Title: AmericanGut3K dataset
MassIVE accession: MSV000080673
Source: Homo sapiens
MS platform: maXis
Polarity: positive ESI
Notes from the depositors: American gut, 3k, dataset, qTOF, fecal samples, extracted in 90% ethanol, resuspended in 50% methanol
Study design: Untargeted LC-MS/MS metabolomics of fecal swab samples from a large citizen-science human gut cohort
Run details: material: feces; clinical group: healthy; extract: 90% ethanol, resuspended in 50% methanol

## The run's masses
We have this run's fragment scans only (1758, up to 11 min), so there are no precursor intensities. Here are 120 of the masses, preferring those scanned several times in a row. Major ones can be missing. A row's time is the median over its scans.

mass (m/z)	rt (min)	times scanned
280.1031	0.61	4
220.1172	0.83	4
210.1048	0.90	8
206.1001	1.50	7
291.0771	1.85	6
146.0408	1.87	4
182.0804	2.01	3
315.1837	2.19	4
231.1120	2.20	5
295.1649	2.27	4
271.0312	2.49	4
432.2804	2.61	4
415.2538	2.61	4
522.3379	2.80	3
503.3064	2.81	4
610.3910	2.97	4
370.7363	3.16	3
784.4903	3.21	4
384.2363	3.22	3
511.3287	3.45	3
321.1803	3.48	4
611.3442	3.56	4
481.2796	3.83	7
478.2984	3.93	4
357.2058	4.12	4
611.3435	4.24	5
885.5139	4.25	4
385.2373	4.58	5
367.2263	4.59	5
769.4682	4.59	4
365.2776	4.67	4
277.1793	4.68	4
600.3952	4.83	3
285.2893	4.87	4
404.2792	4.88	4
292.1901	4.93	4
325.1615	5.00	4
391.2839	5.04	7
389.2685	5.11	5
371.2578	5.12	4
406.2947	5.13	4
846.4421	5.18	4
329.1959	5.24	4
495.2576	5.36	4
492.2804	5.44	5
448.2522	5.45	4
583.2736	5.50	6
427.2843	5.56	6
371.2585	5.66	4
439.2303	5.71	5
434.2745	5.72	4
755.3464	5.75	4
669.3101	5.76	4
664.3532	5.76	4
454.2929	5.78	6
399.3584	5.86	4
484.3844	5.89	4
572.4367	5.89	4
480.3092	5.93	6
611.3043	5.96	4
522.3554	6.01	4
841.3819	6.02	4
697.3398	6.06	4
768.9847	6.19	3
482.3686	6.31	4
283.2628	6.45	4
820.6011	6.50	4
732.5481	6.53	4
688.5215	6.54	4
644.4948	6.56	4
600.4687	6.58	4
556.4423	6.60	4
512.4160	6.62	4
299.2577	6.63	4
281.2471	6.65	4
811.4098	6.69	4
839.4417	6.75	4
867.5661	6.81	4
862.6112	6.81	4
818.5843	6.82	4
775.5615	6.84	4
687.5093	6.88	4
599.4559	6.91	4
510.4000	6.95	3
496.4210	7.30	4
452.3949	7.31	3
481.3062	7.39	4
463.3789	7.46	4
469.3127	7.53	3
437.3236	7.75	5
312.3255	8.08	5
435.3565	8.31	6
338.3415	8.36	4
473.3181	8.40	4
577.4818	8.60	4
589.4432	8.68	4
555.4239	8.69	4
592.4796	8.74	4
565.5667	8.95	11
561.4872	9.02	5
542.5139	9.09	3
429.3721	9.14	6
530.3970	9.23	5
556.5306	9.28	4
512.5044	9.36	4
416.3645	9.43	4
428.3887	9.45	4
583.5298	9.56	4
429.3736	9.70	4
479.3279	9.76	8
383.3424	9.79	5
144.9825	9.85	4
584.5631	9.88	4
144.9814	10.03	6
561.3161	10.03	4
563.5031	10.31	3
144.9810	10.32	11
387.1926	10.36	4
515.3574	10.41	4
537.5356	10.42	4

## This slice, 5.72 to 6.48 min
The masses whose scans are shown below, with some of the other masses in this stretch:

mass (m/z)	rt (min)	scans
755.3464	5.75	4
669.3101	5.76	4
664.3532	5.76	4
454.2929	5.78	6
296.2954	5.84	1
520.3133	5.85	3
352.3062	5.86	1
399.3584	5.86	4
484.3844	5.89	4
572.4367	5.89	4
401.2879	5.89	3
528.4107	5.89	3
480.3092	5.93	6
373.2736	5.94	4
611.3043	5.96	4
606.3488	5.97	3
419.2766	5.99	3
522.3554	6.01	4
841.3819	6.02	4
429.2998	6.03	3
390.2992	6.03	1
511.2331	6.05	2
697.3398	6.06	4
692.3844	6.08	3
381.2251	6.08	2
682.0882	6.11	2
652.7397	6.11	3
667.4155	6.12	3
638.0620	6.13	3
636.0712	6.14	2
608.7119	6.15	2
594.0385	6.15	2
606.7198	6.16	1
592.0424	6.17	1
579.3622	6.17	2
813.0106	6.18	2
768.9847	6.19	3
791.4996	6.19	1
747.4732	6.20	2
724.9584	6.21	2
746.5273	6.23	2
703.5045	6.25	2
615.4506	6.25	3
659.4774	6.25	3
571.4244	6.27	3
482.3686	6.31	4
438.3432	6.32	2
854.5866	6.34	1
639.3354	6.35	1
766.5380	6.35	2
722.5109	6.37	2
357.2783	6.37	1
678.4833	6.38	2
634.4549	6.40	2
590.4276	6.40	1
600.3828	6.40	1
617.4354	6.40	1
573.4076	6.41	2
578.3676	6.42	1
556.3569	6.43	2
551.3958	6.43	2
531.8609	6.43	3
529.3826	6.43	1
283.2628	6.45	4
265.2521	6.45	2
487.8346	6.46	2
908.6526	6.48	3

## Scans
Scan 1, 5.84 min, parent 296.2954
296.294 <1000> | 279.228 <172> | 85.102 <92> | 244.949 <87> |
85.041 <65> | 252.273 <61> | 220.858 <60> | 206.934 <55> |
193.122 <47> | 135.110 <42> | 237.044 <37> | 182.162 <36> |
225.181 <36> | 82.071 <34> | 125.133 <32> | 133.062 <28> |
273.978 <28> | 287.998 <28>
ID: By mass alone: 125.133 C9H17+, 85.102 C6H13+.

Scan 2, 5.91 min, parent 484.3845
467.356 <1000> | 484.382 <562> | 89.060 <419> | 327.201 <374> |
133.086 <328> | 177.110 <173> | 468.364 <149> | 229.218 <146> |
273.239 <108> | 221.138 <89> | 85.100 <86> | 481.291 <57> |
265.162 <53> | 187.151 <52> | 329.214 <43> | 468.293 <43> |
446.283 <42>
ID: [M+NH4]+ of C24H50O8; a weak lead is CCCCCCCCCCOCCOCCOCCOCCOCCOCCOCCO or something close to it. Estimated probability 0.56. Likely class: Organooxygen compounds.
Peaks: 85.100 C6H13+; 89.060 C4H9O2+; 133.086 C6H13O3+; 221.138 C10H21O5+; 327.201 C14H31O8+; 467.356 C24H51O8+ (NH3 lost); 484.382 C24H54NO8+ precursor

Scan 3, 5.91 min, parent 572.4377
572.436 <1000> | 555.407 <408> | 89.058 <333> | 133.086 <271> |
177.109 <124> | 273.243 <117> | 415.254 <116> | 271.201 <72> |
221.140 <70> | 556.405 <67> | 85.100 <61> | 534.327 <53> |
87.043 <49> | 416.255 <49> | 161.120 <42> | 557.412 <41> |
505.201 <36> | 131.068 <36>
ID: Best ion formula, uncertain: C28H62NO10+. Estimated probability 0.63.
Ranked candidates for C28H58O10 [M+NH4]+: CCCCCCCCCCOCCOCCOCCOCCOCCOCCOCCOCCOCCO 0.20; OCCOCCOCCOCCOCCCCCCCCCCCCOCCOCCOCCOCCO 0.03; none of these 0.77
Peaks: 85.100 C6H13+; 87.043 C4H7O2+; 133.086 C6H13O3+; 161.120 C11H15N+•; 221.140 C13H19NO2+•; 273.243 C16H33O3+; 415.254 C18H39O10+; 555.407 C28H59O10+ (NH3 lost); 556.405 C27H58NO10+ (CH4 lost); 572.436 C28H62NO10+ precursor

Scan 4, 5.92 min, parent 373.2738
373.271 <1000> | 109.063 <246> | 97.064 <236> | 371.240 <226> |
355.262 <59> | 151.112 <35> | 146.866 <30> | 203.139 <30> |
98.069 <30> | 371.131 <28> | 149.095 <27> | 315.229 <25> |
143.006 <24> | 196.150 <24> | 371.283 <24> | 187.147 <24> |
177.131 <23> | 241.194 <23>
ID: The ion is C24H37O3+.

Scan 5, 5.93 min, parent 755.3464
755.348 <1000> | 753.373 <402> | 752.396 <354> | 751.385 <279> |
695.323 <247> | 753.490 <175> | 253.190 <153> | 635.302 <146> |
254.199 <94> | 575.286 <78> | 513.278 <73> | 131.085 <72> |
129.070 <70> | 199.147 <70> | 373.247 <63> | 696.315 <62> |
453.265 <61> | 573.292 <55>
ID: Precursor loses C2H4O2 to 695.323. By mass alone: 131.085 C10H11+, 129.070 C10H9+.

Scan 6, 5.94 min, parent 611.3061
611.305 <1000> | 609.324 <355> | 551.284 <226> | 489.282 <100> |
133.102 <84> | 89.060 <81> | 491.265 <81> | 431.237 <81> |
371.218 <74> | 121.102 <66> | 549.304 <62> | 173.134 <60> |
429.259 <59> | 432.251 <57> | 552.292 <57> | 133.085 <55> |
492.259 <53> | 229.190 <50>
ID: Best ion formula, uncertain: C29H48NaO12+. This scan alone may not settle the call. Estimated probability 0.81.
Peaks: 89.060 C4H9O2+; 121.102 C9H13+; 133.085 C6H13O3+; 133.102 C10H13+; 371.218 C21H32NaO4+; 429.259 C24H38NaO5+; 431.237 C23H36NaO6+; 491.265 C27H39O8+; 549.304 C28H46NaO9+ (CH2O3 lost); 611.305 C29H48NaO12+ precursor

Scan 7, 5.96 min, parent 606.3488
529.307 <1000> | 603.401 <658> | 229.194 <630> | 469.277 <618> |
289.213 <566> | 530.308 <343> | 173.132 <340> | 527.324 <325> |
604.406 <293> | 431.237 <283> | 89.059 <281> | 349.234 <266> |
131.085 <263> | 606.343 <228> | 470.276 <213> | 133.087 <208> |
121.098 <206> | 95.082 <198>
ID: Best ion formula, uncertain: C29H52NO12+. This scan alone may not settle the call. Estimated probability 0.80.
Peaks: 89.059 C4H9O2+; 131.085 C10H11+; 173.132 C13H17+; 229.194 C17H25+; 469.277 C25H41O8+; 470.276 C24H40NO8+; 606.343 C29H52NO12+ precursor

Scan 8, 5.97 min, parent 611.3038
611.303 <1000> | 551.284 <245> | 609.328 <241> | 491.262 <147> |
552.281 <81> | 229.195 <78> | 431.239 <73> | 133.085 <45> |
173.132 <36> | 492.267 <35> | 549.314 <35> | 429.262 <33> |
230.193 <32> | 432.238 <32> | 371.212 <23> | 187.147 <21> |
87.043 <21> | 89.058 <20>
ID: Best ion formula, uncertain: C29H48NaO12+. This scan alone may not settle the call. Estimated probability 0.88.
Peaks: 87.043 C4H7O2+; 133.085 C6H13O3+; 173.132 C13H17+; 187.147 C14H19+; 229.195 C17H25+; 431.239 C23H36NaO6+; 611.303 C29H48NaO12+ precursor

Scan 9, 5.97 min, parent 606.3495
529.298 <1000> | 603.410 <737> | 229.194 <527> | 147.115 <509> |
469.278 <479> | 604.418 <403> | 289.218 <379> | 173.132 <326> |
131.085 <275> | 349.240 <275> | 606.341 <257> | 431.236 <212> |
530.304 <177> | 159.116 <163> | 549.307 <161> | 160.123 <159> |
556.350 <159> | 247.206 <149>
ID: Best ion formula, uncertain: C29H52NO12+. This scan alone may not settle the call. Estimated probability 0.78.
Peaks: 131.085 C10H11+; 159.116 C12H15+; 173.132 C13H17+; 229.194 C17H25+; 247.206 C17H27O+; 469.278 C25H41O8+; 529.298 C27H45O10+ (C2H7NO2 lost); 530.304 C27H46O10+•; 606.341 C29H52NO12+ precursor

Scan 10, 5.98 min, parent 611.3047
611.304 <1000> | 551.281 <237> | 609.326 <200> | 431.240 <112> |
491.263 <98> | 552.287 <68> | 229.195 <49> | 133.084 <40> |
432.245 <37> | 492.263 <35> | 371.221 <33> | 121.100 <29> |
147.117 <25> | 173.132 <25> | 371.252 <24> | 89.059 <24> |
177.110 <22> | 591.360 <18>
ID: Best ion formula, uncertain: C29H48NaO12+. This scan alone may not settle the call. Estimated probability 0.78.
Peaks: 89.059 C4H9O2+; 147.117 C11H15+; 173.132 C13H17+; 229.195 C17H25+; 431.240 C23H36NaO6+; 551.281 C27H44NaO10+ (C2H4O2 lost); 552.287 C27H45NaO10+•; 611.304 C29H48NaO12+ precursor

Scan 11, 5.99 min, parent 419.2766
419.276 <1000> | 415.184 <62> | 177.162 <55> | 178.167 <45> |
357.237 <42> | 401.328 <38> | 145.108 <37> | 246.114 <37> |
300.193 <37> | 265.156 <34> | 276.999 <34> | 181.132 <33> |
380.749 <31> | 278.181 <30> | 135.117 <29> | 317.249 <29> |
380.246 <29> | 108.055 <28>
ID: Best ion formula, uncertain: C25H39O5+. This scan alone may not settle the call.

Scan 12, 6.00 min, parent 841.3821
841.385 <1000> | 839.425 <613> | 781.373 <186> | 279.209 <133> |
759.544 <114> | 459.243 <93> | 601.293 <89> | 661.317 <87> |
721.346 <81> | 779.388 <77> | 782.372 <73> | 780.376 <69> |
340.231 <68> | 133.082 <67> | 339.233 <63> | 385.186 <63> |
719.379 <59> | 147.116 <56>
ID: Best ion formula, uncertain: C41H54N8NaO10+. This scan alone may not settle the call. Estimated probability 0.76.
Peaks: 147.116 C11H15+; 779.388 C40H52N8NaO7+ (CH2O3 lost); 781.373 C40H52N7NaO8+•; 841.385 C41H54N8NaO10+ precursor

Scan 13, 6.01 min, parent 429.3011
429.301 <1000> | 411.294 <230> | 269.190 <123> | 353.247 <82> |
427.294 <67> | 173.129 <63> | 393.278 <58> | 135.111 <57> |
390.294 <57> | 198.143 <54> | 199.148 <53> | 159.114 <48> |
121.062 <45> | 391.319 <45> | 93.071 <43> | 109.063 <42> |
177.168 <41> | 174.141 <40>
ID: Best ion formula, uncertain: C27H41O4+.

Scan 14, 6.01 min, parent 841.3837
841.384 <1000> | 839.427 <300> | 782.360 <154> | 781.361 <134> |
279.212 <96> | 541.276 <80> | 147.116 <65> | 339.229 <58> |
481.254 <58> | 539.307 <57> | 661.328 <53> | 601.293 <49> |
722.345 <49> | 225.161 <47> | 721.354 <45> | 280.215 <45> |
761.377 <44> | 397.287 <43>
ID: Best ion formula, uncertain: C41H54N8NaO10+. This scan alone may not settle the call. Estimated probability 0.78.
Peaks: 147.116 C11H15+; 781.361 C39H50N8NaO8+ (C2H4O2 lost); 782.360 C40H51N6NaO9+•; 841.384 C41H54N8NaO10+ precursor

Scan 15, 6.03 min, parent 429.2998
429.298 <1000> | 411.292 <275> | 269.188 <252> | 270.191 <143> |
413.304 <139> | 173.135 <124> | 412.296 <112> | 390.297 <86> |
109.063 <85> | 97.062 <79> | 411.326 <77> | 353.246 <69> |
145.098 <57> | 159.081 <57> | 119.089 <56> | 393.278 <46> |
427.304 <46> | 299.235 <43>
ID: The ion is C27H41O4+.

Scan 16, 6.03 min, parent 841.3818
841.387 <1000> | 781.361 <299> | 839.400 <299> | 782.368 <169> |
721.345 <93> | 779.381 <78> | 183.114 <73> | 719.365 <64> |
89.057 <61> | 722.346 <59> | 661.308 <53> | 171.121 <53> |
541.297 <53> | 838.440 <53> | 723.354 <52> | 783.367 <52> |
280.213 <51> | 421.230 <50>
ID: Best ion formula, uncertain: C41H54N8NaO10+. This scan alone may not settle the call. Estimated probability 0.69.
Peaks: 171.121 C5H16N4NaO+; 280.213 C14H26N5O+; 779.381 C40H52N8NaO7+ (CH2O3 lost); 781.361 C39H50N8NaO8+ (C2H4O2 lost); 841.387 C41H54N8NaO10+ precursor

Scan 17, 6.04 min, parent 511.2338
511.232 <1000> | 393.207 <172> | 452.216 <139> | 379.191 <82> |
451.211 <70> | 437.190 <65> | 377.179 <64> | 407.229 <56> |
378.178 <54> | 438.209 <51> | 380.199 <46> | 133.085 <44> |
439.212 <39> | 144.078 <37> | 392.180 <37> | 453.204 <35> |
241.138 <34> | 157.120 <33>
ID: Best ion formula, uncertain: C30H31N4O4+. Estimated probability 0.58. Likely class: Tetrapyrroles and derivatives.
Ranked candidates for C30H30N4O4 [M+H]+: CC1=C(CCC(=O)O)c2cc3nc(cc4[nH]c(cc4C)cc4[nH]c(cc1n2)cc4C)C(C)=C3CCC(=O)O 0.38; CC1=Cc2cc3[nH]c(cc4[nH]c(cc5nc(cc1n2)C=C5C)c(C)c4CCC(=O)O)c(CCC(=O)O)c3C 0.05; none of these 0.57
Peaks: 377.179 C27H23NO+•; 378.178 C22H24N3O3+; 379.191 C25H23N4+; 380.199 C27H26NO+; 439.212 C27H27N4O2+ (C3H4O2 lost); 451.211 C28H27N4O2+ (C2H4O2 lost); 511.232 C30H31N4O4+ precursor

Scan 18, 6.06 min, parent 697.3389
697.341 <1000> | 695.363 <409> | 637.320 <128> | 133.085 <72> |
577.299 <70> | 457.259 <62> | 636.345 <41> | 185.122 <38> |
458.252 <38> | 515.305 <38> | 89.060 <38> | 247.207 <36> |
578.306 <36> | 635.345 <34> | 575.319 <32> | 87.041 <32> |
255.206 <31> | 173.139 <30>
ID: Best ion formula, uncertain: C33H54NaO14+. This scan alone may not settle the call.

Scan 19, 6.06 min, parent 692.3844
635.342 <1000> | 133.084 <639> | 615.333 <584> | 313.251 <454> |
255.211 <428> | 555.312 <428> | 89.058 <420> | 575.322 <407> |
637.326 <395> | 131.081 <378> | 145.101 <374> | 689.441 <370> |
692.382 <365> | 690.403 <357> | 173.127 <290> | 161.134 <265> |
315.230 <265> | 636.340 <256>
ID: Best ion formula, uncertain: C33H58NO14+. This scan alone may not settle the call.

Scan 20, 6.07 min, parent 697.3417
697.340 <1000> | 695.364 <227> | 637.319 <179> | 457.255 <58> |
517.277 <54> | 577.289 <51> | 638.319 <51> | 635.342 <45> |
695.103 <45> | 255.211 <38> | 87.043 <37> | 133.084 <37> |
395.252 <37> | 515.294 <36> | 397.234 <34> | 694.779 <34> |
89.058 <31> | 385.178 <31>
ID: Best ion formula, uncertain: C33H54NaO14+. This scan alone may not settle the call. Estimated probability 0.81.
Peaks: 87.043 C4H7O2+; 255.211 C19H27+; 397.234 C23H34NaO4+; 457.255 C25H38NaO6+; 515.294 C28H44NaO7+; 517.277 C27H42NaO8+; 635.342 C32H52NaO11+ (CH2O3 lost); 637.319 C31H50NaO12+ (C2H4O2 lost); 697.340 C33H54NaO14+ precursor

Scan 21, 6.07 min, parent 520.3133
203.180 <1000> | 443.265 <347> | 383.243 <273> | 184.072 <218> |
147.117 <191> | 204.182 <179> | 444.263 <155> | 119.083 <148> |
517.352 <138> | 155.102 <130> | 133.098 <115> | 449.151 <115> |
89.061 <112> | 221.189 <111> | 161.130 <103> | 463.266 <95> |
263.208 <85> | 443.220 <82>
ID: The ion is C25H46NO10+. This scan alone may not settle the call. Estimated probability 0.92.
Peaks: 89.061 C4H9O2+; 147.117 C11H15+; 203.180 C15H23+; 221.189 C15H25O+; 383.243 C21H35O6+; 443.265 C23H39O8+ (C2H7NO2 lost)

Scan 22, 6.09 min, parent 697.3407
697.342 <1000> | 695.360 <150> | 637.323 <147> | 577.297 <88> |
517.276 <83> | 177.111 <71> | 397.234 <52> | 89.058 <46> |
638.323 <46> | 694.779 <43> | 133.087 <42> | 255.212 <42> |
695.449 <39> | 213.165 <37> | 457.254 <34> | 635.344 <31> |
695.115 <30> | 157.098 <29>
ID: Best ion formula, uncertain: C33H54NaO14+. This scan alone may not settle the call. Estimated probability 0.81.
Peaks: 133.087 C6H13O3+; 177.111 C8H17O4+; 213.165 C16H21+; 397.234 C23H34NaO4+; 457.254 C25H38NaO6+; 517.276 C27H42NaO8+; 637.323 C33H49O12+; 638.323 C31H51NaO12+•; 697.342 C33H54NaO14+ precursor

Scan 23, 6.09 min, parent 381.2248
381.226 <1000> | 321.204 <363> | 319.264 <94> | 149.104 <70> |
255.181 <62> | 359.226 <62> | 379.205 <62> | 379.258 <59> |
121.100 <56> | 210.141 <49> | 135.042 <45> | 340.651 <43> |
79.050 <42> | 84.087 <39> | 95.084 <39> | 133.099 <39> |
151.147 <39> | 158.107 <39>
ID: Best ion formula, uncertain: C19H34NaO6+. This scan alone may not settle the call.

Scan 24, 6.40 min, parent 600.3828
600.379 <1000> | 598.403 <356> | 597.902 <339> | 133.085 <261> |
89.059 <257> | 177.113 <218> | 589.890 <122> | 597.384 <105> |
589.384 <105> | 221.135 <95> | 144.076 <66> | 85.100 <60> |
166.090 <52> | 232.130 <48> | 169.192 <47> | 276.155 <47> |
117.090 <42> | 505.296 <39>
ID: By mass alone: 144.076 C5H10N3O2+, 89.059 C4H9O2+, 85.100 C6H13+. Possible markers: 89.059 (polyethylene glycol unit).

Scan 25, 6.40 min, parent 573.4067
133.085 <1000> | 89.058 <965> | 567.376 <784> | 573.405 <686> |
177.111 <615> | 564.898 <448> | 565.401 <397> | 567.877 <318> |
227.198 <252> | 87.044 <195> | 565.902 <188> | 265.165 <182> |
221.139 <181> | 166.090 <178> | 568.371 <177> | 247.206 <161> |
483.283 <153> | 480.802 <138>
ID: By mass alone: 87.044 C4H7O2+.

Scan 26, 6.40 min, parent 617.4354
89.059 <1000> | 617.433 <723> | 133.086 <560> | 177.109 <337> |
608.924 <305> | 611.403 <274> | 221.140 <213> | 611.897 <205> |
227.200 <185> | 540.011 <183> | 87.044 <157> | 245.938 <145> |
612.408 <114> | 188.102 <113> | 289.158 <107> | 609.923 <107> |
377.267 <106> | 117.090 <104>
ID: By mass alone: 89.059 C4H9O2+, 87.044 C4H7O2+. Possible markers: 89.059 (polyethylene glycol unit).

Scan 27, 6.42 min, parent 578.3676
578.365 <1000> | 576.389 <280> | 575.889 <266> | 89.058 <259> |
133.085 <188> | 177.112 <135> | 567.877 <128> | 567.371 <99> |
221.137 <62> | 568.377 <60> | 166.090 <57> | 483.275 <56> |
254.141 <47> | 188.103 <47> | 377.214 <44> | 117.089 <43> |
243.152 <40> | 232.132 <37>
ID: By mass alone: 89.058 C4H9O2+. Possible markers: 89.058 (polyethylene glycol unit).

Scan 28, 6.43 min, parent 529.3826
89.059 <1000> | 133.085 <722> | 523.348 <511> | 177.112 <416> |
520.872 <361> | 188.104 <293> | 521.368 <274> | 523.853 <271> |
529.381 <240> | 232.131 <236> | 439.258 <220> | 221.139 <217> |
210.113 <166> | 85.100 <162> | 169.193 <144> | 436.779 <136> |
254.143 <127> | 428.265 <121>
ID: By mass alone: 89.059 C4H9O2+, 85.100 C6H13+. Possible markers: 89.059 (polyethylene glycol unit).

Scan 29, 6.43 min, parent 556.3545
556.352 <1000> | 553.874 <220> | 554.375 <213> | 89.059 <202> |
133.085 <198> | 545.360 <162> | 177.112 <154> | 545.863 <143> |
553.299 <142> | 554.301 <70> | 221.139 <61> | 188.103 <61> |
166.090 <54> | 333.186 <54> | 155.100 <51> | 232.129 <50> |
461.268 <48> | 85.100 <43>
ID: By mass alone: 89.059 C4H9O2+, 85.100 C6H13+. Possible markers: 89.059 (polyethylene glycol unit).

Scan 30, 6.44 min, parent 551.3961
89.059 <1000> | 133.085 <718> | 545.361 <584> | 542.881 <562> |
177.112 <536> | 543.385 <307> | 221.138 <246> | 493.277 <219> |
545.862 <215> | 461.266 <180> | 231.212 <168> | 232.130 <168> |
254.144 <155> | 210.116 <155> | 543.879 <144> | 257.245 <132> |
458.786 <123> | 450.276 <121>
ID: By mass alone: 89.059 C4H9O2+. Possible markers: 89.059 (polyethylene glycol unit).

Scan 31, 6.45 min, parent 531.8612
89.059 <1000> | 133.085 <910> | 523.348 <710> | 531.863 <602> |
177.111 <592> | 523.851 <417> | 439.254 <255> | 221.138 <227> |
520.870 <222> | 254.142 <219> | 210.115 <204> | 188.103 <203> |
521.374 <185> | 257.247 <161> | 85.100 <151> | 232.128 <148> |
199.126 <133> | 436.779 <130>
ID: By mass alone: 89.059 C4H9O2+. Possible markers: 89.059 (polyethylene glycol unit).

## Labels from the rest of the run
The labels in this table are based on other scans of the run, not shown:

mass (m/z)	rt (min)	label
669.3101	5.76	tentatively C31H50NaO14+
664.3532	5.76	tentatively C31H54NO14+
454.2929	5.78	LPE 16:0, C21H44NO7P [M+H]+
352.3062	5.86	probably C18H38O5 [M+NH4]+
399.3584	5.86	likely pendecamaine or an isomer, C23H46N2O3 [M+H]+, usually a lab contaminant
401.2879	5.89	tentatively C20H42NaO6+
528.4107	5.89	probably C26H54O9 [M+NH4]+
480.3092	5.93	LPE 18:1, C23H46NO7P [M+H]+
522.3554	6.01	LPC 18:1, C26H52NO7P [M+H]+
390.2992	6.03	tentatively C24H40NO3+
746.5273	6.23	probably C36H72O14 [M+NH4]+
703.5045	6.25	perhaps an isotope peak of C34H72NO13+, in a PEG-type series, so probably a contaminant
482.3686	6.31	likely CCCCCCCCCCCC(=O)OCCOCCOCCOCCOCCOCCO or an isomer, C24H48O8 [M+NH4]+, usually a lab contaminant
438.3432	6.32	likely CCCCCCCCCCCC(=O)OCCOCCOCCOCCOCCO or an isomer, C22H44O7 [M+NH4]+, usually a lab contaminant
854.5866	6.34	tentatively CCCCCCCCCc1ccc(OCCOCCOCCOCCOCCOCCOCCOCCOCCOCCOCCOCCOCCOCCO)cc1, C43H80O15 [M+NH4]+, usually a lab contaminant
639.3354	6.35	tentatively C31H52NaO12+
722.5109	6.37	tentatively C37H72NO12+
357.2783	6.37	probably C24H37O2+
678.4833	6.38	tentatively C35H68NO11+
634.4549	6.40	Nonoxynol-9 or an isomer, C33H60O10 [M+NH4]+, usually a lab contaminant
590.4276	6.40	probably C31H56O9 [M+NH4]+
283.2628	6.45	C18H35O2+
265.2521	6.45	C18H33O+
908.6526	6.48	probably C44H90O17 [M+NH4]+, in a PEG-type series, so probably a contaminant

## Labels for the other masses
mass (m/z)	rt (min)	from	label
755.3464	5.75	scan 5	not assigned
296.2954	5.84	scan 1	not assigned
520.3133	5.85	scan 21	probably C25H46NO10+
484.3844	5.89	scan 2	tentatively CCCCCCCCCCOCCOCCOCCOCCOCCOCCOCCO or an isomer, C24H50O8 [M+NH4]+, usually a lab contaminant
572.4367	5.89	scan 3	tentatively C28H62NO10+
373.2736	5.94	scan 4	probably C24H37O3+
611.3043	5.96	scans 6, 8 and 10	tentatively C29H48NaO12+
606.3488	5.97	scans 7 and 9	tentatively C29H52NO12+
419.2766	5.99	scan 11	tentatively C25H39O5+
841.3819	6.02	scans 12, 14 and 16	tentatively C41H54N8NaO10+
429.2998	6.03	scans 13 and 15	tentatively C27H41O4+
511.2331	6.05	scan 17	tentatively C30H31N4O4+
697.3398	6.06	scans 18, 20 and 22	tentatively C33H54NaO14+
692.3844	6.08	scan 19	tentatively C33H58NO14+
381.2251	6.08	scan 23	tentatively C19H34NaO6+
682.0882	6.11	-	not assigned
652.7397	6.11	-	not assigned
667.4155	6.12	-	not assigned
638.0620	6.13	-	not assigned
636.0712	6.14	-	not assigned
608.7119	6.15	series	probably a PEG-type polymer or detergent, one of a series 44.026 Da apart in neutral mass
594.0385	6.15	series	probably a PEG-type polymer or detergent, one of a series 44.026 Da apart in neutral mass
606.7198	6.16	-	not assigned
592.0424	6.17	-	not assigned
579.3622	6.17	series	probably a PEG-type polymer or detergent, one of a series 44.026 Da apart in neutral mass
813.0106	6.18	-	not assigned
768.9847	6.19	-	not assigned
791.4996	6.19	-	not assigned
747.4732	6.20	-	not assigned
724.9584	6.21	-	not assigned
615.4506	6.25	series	probably a PEG-type polymer or detergent, one of a series 44.026 Da apart in neutral mass
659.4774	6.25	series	probably a PEG-type polymer or detergent, one of a series 44.026 Da apart in neutral mass
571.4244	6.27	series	probably a PEG-type polymer or detergent, one of a series 44.026 Da apart in neutral mass
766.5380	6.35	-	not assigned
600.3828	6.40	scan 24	not assigned
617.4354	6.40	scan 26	not assigned
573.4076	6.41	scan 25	not assigned
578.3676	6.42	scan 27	not assigned
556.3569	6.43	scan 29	not assigned
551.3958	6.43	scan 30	not assigned
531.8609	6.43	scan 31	not assigned
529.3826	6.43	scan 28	not assigned
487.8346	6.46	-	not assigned